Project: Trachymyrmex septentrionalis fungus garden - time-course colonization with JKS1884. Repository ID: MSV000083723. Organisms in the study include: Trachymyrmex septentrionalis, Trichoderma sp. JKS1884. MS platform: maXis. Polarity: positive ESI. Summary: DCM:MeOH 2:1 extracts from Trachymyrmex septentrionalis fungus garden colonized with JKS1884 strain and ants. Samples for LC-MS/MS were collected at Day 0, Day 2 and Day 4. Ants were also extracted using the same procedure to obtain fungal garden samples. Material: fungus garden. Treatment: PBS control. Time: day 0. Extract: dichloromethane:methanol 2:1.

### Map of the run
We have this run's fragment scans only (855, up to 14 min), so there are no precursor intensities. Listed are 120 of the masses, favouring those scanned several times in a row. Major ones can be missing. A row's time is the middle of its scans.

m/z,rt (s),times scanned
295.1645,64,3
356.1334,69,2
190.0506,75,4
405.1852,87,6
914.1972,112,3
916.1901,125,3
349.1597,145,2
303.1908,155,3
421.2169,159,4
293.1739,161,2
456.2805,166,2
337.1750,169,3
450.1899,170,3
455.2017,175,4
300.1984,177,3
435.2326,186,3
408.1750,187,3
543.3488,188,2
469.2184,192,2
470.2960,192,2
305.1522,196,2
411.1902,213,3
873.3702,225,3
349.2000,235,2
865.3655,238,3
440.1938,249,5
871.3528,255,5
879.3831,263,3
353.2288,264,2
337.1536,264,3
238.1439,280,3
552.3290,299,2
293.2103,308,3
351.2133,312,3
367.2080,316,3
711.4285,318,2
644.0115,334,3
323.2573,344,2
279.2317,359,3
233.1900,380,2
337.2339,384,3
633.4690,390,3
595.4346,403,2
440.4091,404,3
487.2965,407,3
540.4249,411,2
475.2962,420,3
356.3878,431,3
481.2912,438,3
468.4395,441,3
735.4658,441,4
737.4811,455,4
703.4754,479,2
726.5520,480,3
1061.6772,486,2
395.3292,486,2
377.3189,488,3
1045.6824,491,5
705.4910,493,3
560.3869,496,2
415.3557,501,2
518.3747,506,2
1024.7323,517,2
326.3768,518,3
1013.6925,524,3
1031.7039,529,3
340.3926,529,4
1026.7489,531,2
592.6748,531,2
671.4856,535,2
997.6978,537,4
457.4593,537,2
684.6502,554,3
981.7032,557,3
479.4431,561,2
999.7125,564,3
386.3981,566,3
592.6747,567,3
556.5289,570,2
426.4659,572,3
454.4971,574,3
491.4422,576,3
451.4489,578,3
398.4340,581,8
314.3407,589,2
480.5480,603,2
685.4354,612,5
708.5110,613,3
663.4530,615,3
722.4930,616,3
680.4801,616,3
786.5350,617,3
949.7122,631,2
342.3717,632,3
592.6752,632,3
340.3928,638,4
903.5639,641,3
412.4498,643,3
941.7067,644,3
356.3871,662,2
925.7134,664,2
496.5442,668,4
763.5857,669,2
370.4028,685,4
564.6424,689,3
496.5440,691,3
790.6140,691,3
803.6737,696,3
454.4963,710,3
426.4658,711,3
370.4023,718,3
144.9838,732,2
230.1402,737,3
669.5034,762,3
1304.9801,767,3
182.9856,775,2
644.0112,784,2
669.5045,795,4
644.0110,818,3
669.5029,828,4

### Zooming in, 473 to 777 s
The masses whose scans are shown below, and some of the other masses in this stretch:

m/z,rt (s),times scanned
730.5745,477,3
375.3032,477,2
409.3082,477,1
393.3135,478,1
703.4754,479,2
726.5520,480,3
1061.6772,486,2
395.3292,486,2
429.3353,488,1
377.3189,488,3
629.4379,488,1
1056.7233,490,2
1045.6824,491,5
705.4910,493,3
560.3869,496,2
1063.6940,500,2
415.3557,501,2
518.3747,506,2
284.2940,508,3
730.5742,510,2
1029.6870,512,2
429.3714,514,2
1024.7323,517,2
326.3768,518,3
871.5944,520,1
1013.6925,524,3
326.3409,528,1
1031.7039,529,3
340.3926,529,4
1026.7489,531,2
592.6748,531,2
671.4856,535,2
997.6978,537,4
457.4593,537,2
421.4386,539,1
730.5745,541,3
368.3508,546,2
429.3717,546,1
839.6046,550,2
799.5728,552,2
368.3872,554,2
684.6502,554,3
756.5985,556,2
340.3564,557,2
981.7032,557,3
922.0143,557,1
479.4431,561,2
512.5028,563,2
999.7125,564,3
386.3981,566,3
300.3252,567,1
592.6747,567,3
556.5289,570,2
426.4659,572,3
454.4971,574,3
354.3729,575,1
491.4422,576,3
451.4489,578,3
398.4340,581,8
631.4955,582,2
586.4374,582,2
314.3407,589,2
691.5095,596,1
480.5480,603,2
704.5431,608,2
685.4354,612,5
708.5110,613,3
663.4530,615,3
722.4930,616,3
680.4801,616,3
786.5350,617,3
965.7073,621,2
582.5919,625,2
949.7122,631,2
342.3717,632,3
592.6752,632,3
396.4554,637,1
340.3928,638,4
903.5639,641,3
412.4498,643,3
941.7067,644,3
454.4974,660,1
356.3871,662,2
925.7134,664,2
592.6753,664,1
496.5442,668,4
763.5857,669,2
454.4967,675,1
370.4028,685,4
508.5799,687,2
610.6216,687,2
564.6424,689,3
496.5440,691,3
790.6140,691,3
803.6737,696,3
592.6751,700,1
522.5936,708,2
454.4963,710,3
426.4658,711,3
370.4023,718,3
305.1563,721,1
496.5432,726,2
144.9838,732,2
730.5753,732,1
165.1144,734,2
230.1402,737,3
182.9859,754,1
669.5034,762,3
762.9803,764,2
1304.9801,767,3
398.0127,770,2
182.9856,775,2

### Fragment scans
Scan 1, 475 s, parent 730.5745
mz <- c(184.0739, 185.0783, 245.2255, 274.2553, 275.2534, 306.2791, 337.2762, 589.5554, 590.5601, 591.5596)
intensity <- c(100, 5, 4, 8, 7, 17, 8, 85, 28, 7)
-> Ion formula C41H81NO7P+; adduct and structure open. Estimated probability 0.99.
Peaks: 184.0739: C5H15NO4P+; 274.2553: C19H32N+; 306.2791: C20H36NO+; 337.2762: C21H37O3+; 589.5554: C39H73O3+

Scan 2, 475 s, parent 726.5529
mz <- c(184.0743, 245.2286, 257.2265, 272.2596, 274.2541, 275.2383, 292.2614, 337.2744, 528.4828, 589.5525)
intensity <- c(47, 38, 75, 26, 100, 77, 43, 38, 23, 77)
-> Formula: undetermined. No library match.

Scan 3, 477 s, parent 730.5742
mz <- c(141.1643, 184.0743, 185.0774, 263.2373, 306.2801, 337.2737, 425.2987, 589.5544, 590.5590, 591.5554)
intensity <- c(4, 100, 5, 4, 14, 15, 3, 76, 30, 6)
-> Ion formula C41H81NO7P+; adduct and structure open. Estimated probability 0.99. Class: Glycerophospholipids.
Peaks: 184.0743: C5H15NO4P+; 306.2801: C20H36NO+; 337.2737: C21H37O3+

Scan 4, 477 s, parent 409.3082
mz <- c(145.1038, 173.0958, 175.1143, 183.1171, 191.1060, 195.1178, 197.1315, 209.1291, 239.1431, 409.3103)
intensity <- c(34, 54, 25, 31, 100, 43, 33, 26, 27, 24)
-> Best ion formula, uncertain: C28H41O2+. This scan alone may not settle the call.

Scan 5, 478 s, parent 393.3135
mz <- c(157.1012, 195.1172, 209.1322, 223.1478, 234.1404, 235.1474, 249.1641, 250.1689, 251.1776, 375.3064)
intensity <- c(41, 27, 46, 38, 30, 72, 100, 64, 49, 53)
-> Best ion formula, uncertain: C28H41O+. Estimated probability 0.86.
Peaks: 157.1012: C12H13+; 195.1172: C15H15+; 209.1322: C16H17+; 223.1478: C17H19+; 234.1404: C18H18+•; 249.1641: C19H21+; 375.3064: C28H39+

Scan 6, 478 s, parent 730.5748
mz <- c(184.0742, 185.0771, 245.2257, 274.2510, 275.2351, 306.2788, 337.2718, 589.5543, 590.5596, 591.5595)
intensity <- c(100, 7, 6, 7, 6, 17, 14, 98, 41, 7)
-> Ion formula C41H81NO7P+; adduct and structure open. Estimated probability 0.99.
Peaks: 184.0742: C5H15NO4P+; 306.2788: C20H36NO+

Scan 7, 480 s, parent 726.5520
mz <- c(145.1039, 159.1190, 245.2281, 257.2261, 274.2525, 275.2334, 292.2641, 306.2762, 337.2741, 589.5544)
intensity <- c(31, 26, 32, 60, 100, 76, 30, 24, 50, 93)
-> Probably HexCer 35:3;O3, C41H75NO9, as [M+H]+. Estimated probability 0.78.
Peaks: 245.2281: C18H29+; 257.2261: C19H29+; 292.2641: C19H34NO+; 337.2741: C21H37O3+

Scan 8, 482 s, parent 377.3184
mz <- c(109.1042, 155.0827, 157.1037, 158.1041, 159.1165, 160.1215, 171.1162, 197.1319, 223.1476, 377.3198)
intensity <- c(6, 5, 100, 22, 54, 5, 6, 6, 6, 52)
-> Best ion formula, uncertain: C28H41+. This scan alone may not settle the call. Much of the strong signal is not assigned to this ion.

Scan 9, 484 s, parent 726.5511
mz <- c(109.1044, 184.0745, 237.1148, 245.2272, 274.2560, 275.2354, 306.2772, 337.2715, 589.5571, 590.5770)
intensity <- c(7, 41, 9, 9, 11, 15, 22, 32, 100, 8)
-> Formula: undetermined. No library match.

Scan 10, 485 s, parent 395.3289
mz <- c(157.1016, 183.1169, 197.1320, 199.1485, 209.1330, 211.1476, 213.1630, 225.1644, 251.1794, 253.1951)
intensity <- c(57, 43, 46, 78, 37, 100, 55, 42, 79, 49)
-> Ion formula C28H43O+; adduct and structure open. Estimated probability 1.00.
Peaks: 157.1016: C12H13+; 183.1169: C14H15+; 199.1485: C15H19+; 209.1330: C16H17+; 225.1644: C17H21+; 251.1794: C19H23+; 253.1951: C19H25+
Structure candidates, most likely first: 19% Cerevisterol, CC(C)C(C)C=CC(C)C1CCC2C3=CC(O)C4(O)CC(O)CCC4(C)C3CCC21C as [M+H-2H2O]+; 14% ergosta-5,7,22,24(28)-tetraen-3beta-ol, C=C(C=CC(C)C1CCC2C3=CC=C4CC(O)CCC4(C)C3CCC21C)C(C)C as [M+H]+; 6% 2beta,3beta,12alpha-trihydroxyergosta-7,22-diene, CC(C)C(C)C=CC(C)C1CCC2C3=CCC4CC(O)C(O)CC4(C)C3CC(O)C21C as [M+H-2H2O]+; 61% something else

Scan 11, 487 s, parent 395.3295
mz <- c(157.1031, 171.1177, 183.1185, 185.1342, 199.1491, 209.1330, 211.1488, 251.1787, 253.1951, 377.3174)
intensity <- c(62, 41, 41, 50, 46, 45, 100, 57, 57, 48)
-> Ion formula C28H43O+; adduct and structure open. Estimated probability 1.00.
Peaks: 171.1177: C13H15+; 183.1185: C14H15+; 185.1342: C14H17+; 199.1491: C15H19+; 209.1330: C16H17+; 211.1488: C16H19+; 253.1951: C19H25+
Structure candidates, most likely first: 18% Cerevisterol, CC(C)C(C)C=CC(C)C1CCC2C3=CC(O)C4(O)CC(O)CCC4(C)C3CCC21C as [M+H-2H2O]+; 14% ergosta-5,7,22,24(28)-tetraen-3beta-ol, C=C(C=CC(C)C1CCC2C3=CC=C4CC(O)CCC4(C)C3CCC21C)C(C)C as [M+H]+; 6% 2beta,3beta,12alpha-trihydroxyergosta-7,22-diene, CC(C)C(C)C=CC(C)C1CCC2C3=CCC4CC(O)C(O)CC4(C)C3CC(O)C21C as [M+H-2H2O]+; 62% something else

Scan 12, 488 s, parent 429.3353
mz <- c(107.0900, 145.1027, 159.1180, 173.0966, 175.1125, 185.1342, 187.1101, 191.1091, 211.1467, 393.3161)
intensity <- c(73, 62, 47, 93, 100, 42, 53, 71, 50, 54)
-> Ion C28H45O3+, likely [M+H]+ of C28H44O3; structure open. Estimated probability 0.76.
Peaks: 145.1027: C11H13+; 159.1180: C12H15+; 173.0966: C12H13O+; 175.1125: C12H15O+; 185.1342: C14H17+; 393.3161: C28H41O+
Structure candidates for C28H44O3 [M+H]+, most likely first: 30% Ergosterol peroxide, CC(C)C(C)C=CC(C)C1CCC2C1(C)CCC1C23C=CC2(CC(O)CCC12C)OO3; 9% CC(C)CC=CC(C)C1CCC2C1(C)CCC1C23C=CC2(CC(C)(O)CCC12C)OO3; 4% CC(C)C(C)C=CC(C)C1CCC2(C)C1CCC1C3(C)CCC(O)CC34C=CC12OO4; 57% something else

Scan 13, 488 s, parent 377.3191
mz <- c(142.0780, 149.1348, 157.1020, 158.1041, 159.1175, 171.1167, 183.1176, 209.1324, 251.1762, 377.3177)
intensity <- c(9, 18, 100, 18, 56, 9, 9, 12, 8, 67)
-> Formula candidates: C28H41+, score 0.61. Assuming C28H41+: peaks explained: 209.1324 C16H17+, 183.1176 C14H15+, 171.1167 C13H15+, 159.1175 C12H15+, 157.1020 C12H13+. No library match.

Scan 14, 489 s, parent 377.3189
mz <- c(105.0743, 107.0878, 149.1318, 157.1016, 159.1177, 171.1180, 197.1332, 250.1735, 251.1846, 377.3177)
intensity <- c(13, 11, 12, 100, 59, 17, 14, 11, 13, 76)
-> Fragments with one fitting formula: 171.1180 C13H15+, 159.1177 C12H15+, 157.1016 C12H13+. Formula candidates: C28H41+, score 0.49. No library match.

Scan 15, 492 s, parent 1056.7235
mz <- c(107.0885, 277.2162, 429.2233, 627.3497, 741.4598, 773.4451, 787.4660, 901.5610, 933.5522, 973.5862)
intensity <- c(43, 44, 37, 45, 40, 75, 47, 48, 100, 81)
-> Formula: undetermined. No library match.

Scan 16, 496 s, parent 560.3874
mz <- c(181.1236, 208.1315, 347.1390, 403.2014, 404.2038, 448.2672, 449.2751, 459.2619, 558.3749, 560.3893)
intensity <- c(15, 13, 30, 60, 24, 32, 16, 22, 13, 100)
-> Formula: undetermined. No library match.

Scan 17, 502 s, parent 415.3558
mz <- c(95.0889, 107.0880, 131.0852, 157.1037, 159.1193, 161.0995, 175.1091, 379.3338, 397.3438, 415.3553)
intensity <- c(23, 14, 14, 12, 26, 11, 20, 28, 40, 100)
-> Formula: undetermined. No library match.

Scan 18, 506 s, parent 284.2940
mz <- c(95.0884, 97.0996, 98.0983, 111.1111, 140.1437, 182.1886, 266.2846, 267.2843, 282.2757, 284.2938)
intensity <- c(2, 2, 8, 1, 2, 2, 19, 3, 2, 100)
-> Losses from the precursor: H2O to 266.2846. Fragments with one fitting formula: 140.1437 C9H18N+. Formula: undetermined. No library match.

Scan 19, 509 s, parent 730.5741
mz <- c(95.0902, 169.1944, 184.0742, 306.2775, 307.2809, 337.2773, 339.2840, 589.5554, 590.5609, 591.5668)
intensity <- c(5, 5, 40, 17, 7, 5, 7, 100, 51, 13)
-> Ion formula C41H81NO7P+; adduct and structure open. Estimated probability 1.00. Class: Glycerophospholipids.
Peaks: 184.0742: C5H15NO4P+; 337.2773: C21H37O3+; 589.5554: C39H73O3+

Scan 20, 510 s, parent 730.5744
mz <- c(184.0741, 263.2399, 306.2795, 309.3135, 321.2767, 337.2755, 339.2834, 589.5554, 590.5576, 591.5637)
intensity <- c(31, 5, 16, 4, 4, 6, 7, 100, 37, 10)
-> Ion formula C41H81NO7P+; adduct and structure open. Estimated probability 1.00.
Peaks: 184.0741: C5H15NO4P+; 263.2399: C18H31O+; 306.2795: C20H36NO+; 337.2755: C21H37O3+; 589.5554: C39H73O3+

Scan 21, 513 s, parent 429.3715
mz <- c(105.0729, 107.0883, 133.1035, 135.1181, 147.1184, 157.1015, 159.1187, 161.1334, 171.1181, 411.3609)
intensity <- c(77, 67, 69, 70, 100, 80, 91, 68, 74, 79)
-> Ion formula C29H49O2+; adduct and structure open. This scan alone may not settle the call. Estimated probability 0.98.
Peaks: 135.1181: C10H15+; 147.1184: C11H15+; 157.1015: C12H13+; 159.1187: C12H15+; 161.1334: C12H17+; 171.1181: C13H15+

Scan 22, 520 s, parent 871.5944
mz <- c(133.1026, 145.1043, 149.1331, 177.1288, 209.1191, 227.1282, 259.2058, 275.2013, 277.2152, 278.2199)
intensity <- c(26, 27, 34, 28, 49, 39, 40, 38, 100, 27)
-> Fragments with one fitting formula: 149.1331 C11H17+, 133.1026 C10H13+. Formula: undetermined. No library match.

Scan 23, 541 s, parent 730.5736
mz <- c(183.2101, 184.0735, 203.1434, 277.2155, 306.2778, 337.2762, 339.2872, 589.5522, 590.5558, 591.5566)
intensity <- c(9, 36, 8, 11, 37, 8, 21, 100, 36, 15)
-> Ion formula C41H81NO7P+; adduct and structure open. Estimated probability 1.00. Class: Glycerophospholipids.
Peaks: 184.0735: C5H15NO4P+; 203.1434: C14H19O+; 337.2762: C21H37O3+

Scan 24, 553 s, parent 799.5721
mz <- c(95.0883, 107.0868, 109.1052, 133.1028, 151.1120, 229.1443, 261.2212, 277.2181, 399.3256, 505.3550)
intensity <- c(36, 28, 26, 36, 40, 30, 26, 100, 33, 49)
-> Fragments with one fitting formula: 133.1028 C10H13+, 107.0868 C8H11+. Formula: undetermined. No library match.

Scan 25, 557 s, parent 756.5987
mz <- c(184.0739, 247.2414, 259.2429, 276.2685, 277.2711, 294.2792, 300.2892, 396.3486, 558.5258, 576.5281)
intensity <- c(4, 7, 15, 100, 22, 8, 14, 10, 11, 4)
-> Ion C43H82NO9+, likely [M+H]+ of C43H81NO9; structure open. Estimated probability 0.99.
Peaks: 259.2429: C19H31+; 276.2685: C19H34N+; 294.2792: C19H36NO+; 396.3486: C24H46NO3+; 558.5258: C37H68NO2+

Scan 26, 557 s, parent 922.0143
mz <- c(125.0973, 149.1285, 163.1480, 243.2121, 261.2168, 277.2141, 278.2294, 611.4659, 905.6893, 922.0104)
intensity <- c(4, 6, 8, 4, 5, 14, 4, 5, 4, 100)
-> Fragments with one fitting formula: 149.1285 C6H17N2O2+, 125.0973 C8H13O+. Formula: undetermined. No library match.

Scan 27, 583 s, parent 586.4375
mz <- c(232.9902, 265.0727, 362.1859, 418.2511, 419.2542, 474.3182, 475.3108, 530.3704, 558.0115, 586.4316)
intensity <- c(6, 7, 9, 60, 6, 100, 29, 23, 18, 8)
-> Ion C36H61NO3P+, likely [M+H]+ of C36H60NO3P; structure open. This scan alone may not settle the call. Estimated probability 0.77.
Peaks: 418.2511: C24H37NO3P+; 474.3182: C28H45NO3P+
Structure candidates for C36H60NO3P [M+H]+, most likely first: 9% CCCCN(CCCC)P(=O)(Oc1ccc(C(C)(C)C)cc1C(C)(C)C)Oc1ccc(C(C)(C)C)cc1C(C)(C)C (in silico); 3% CC(C)(C)c1cc(C(C)(C)C)c(OP(N)(=O)Oc2c(C(C)(C)C)cc(C(C)(C)C)cc2C(C)(C)C)c(C(C)(C)C)c1 (in silico); 88% something else

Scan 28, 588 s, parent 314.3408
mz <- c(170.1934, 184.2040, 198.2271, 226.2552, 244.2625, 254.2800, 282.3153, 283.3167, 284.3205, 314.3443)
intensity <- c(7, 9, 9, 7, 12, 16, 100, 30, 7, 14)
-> Losses from the precursor: CH4O to 282.3153. Formula candidates: C20H44NO+, score 0.09. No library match.

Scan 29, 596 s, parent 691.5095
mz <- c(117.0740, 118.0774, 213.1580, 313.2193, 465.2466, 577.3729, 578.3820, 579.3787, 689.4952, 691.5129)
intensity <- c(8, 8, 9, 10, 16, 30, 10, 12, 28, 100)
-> Formula candidates: C39H72NaO8+, score 0.10. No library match.

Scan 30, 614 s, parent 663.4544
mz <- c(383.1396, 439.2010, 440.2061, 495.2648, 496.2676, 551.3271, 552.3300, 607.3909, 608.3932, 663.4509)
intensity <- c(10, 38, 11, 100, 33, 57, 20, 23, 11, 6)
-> Best ion formula, uncertain: C42H64O4P+. Another ion of the same compound would help confirm this.

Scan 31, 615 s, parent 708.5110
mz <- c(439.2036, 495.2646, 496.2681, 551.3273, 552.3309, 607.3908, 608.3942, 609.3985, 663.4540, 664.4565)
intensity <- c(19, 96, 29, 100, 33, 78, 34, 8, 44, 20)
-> Formula candidates: C37H75NO9P+, score 0.12. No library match.

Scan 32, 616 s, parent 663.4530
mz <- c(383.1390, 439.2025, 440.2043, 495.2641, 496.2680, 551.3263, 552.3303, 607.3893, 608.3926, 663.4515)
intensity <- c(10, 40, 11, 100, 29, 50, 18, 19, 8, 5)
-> Best ion formula, uncertain: C42H64O4P+. Another ion of the same compound would help confirm this.

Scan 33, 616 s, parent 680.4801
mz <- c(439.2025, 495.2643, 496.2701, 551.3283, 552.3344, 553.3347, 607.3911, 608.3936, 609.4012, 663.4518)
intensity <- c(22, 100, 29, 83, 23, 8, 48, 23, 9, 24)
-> Best ion formula, uncertain: C42H67NO4P+.

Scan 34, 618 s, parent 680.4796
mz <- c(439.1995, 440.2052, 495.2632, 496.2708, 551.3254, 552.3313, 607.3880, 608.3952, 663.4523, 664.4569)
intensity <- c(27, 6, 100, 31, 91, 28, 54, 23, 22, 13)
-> Ion formula C42H67NO4P+; adduct and structure open. This scan alone may not settle the call.

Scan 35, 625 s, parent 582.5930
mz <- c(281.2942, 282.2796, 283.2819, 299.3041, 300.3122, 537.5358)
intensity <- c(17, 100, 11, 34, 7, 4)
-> Likely N-[2-(hexadecanoylamino)ethyl]octadecanamide, CCCCCCCCCCCCCCCCCC(=O)NCCNC(=O)CCCCCCCCCCCCCCC or a close isomer (C36H72N2O2, [M+NH4]+). Estimated probability 0.71.
Peaks: 282.2796: C18H36NO+; 537.5358: C34H69N2O2+

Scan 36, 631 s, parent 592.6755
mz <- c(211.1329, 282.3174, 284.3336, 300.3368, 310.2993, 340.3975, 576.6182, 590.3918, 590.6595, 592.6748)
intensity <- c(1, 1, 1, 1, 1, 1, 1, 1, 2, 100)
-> Best ion formula, uncertain: C41H86N+.

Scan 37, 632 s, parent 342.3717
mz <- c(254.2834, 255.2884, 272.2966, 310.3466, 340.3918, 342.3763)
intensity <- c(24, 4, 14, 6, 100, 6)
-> Best ion formula, uncertain: C22H48NO+. The call may need more than this one scan. Much of the strong signal is not assigned to this ion.

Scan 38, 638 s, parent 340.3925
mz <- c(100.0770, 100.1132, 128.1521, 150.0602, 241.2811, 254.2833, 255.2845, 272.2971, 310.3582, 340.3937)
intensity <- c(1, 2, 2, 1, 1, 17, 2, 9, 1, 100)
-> Ion formula C23H50N+; adduct and structure open. This scan alone may not settle the call.

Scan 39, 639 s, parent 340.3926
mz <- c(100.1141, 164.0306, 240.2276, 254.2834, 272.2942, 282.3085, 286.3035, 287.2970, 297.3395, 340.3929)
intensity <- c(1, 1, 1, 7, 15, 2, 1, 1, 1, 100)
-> Ion formula C23H50N+; adduct and structure open. This scan alone may not settle the call.

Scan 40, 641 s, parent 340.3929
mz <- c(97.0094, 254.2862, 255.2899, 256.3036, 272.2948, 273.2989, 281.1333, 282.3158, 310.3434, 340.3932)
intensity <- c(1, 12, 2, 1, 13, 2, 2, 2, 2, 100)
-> Best ion formula, uncertain: C23H50N+.

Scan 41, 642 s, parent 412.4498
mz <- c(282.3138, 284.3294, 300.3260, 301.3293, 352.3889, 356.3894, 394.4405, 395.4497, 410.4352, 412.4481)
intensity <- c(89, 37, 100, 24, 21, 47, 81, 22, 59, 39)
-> Ion C27H58NO+, likely [M+H]+ of C27H57NO; structure open.

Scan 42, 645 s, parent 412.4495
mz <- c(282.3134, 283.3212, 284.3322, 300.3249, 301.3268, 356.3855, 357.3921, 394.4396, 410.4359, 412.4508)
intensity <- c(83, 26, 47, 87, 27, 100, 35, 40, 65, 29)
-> Best ion formula, uncertain: C27H58NO+. This scan alone may not settle the call.

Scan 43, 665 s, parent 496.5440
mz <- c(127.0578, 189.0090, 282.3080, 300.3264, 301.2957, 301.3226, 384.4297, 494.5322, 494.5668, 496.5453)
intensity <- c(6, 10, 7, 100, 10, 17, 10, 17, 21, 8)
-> Best ion formula, uncertain: C33H70NO+. This scan alone may not settle the call. Estimated probability 0.81.
Peaks: 300.3264: C19H42NO+; 496.5453: C33H70NO+ precursor

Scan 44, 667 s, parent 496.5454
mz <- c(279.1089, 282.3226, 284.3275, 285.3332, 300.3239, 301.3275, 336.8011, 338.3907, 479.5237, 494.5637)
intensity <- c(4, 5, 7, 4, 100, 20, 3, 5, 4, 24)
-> Best ion formula, uncertain: C33H70NO+. This scan alone may not settle the call.

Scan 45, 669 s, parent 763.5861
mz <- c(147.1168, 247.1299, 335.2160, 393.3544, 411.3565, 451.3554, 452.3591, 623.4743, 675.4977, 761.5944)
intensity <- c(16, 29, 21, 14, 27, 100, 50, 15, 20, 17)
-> Formula: undetermined. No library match.

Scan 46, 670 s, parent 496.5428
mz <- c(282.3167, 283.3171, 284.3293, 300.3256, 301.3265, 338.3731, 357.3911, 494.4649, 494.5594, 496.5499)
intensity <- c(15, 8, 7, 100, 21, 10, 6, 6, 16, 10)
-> Best ion formula, uncertain: C33H70NO+. This scan alone may not settle the call.

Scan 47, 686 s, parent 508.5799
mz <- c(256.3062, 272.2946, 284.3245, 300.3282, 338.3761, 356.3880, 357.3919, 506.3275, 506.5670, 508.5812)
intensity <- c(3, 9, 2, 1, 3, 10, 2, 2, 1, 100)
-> Best ion formula, uncertain: C35H74N+. This scan alone may not settle the call.

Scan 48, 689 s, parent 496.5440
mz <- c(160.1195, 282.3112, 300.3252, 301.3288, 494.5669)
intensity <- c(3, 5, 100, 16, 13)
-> Best ion formula, uncertain: C33H70NO+. The call may need more than this one scan.

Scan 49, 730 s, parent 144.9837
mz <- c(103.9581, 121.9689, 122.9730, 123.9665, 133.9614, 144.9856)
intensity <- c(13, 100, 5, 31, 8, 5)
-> Reads as inorganic or metal-containing ion. Estimated probability 0.80.

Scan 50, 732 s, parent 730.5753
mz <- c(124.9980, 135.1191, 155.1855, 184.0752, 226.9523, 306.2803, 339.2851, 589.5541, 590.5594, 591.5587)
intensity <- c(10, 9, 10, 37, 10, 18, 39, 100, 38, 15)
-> Ion formula C41H81NO7P+; adduct and structure open. Estimated probability 1.00. Class: Glycerophospholipids.
Peaks: 184.0752: C5H15NO4P+; 306.2803: C20H36NO+

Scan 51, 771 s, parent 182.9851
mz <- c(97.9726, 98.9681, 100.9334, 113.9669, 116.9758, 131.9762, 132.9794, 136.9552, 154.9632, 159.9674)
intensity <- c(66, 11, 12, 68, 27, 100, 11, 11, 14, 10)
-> Reads as inorganic or metal-containing ion. Estimated probability 0.80.

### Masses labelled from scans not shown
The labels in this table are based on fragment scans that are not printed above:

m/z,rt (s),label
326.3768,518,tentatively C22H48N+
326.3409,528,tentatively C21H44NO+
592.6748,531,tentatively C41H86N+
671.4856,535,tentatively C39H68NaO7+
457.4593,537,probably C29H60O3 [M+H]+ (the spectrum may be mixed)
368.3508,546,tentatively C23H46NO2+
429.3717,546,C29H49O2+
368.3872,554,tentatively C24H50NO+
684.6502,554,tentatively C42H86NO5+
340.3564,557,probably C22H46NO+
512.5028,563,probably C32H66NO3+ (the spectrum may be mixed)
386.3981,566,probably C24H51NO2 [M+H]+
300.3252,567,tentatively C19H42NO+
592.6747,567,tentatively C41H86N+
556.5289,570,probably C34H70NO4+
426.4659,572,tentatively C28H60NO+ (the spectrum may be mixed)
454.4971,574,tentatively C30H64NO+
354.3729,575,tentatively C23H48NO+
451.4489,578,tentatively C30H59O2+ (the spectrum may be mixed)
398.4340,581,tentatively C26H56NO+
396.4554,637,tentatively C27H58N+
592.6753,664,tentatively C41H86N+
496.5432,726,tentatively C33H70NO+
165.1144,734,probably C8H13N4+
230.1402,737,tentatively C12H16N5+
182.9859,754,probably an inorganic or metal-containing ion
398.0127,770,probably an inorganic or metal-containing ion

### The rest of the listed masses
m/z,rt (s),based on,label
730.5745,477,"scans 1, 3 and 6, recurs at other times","C41H81NO7P+ (perhaps background, or a peak's tail)"
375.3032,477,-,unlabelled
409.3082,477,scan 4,tentatively C28H41O2+
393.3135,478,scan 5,tentatively C28H41O+
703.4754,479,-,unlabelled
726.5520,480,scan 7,"likely HexCer 35:3;O3, C41H75NO9 [M+H]+"
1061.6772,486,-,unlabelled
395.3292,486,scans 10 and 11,C28H43O+
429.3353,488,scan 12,probably C28H44O3 [M+H]+
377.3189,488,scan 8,tentatively C28H41+ (the spectrum may be mixed)
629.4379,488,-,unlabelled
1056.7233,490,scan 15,unlabelled
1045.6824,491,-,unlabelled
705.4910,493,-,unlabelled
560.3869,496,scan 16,unlabelled
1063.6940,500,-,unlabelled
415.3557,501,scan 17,unlabelled
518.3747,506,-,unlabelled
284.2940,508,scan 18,unlabelled
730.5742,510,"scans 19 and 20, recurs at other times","C41H81NO7P+ (perhaps background, or a peak's tail)"
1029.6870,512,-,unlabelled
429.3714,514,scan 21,probably C29H49O2+
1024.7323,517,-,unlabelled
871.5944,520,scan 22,unlabelled
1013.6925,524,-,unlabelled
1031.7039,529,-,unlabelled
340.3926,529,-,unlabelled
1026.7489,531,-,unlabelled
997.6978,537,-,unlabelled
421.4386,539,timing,probably [M+H-2H2O]+ of the molecule that gives 457.4593 (C29H60O3)
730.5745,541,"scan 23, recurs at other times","C41H81NO7P+ (perhaps background, or a peak's tail)"
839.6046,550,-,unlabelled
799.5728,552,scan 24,unlabelled
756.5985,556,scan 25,probably C43H81NO9 [M+H]+
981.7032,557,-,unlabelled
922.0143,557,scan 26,unlabelled
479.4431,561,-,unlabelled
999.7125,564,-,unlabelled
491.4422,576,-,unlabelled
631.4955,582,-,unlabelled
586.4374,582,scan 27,probably C36H60NO3P [M+H]+
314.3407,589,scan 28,unlabelled
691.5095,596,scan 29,unlabelled
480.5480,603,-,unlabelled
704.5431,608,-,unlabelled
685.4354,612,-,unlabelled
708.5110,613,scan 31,unlabelled
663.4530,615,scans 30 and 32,tentatively C42H64O4P+
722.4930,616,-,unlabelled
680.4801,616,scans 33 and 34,tentatively C42H67NO4P+
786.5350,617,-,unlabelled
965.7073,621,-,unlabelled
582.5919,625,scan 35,"likely N-[2-(hexadecanoylamino)ethyl]octadecanamide or an isomer, C36H72N2O2 [M+NH4]+, usually a lab contaminant"
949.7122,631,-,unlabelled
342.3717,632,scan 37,tentatively C22H48NO+ (the spectrum may be mixed)
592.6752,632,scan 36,tentatively C41H86N+
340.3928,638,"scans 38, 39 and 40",probably C23H50N+
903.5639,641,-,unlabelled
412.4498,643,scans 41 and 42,probably C27H57NO [M+H]+
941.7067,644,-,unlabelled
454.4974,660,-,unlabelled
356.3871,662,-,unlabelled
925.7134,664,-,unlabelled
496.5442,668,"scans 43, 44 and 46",tentatively C33H70NO+
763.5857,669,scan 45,unlabelled
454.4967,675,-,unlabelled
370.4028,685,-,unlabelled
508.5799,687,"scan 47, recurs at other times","tentatively C35H74N+ (perhaps background, or a peak's tail)"
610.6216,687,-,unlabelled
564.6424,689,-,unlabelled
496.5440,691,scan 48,tentatively C33H70NO+
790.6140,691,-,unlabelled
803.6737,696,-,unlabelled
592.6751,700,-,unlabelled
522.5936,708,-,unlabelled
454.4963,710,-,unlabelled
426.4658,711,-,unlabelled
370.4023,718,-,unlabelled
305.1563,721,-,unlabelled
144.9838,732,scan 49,probably an inorganic or metal-containing ion
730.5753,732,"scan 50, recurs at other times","C41H81NO7P+ (perhaps background, or a peak's tail)"
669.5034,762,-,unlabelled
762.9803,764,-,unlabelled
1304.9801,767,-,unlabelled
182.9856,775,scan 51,probably an inorganic or metal-containing ion

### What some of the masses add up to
- At 537 s, 2 masses probably come from one molecule, C29H60O3: 457.4593 [M+H]+ and 421.4386 [M+H-2H2O]+.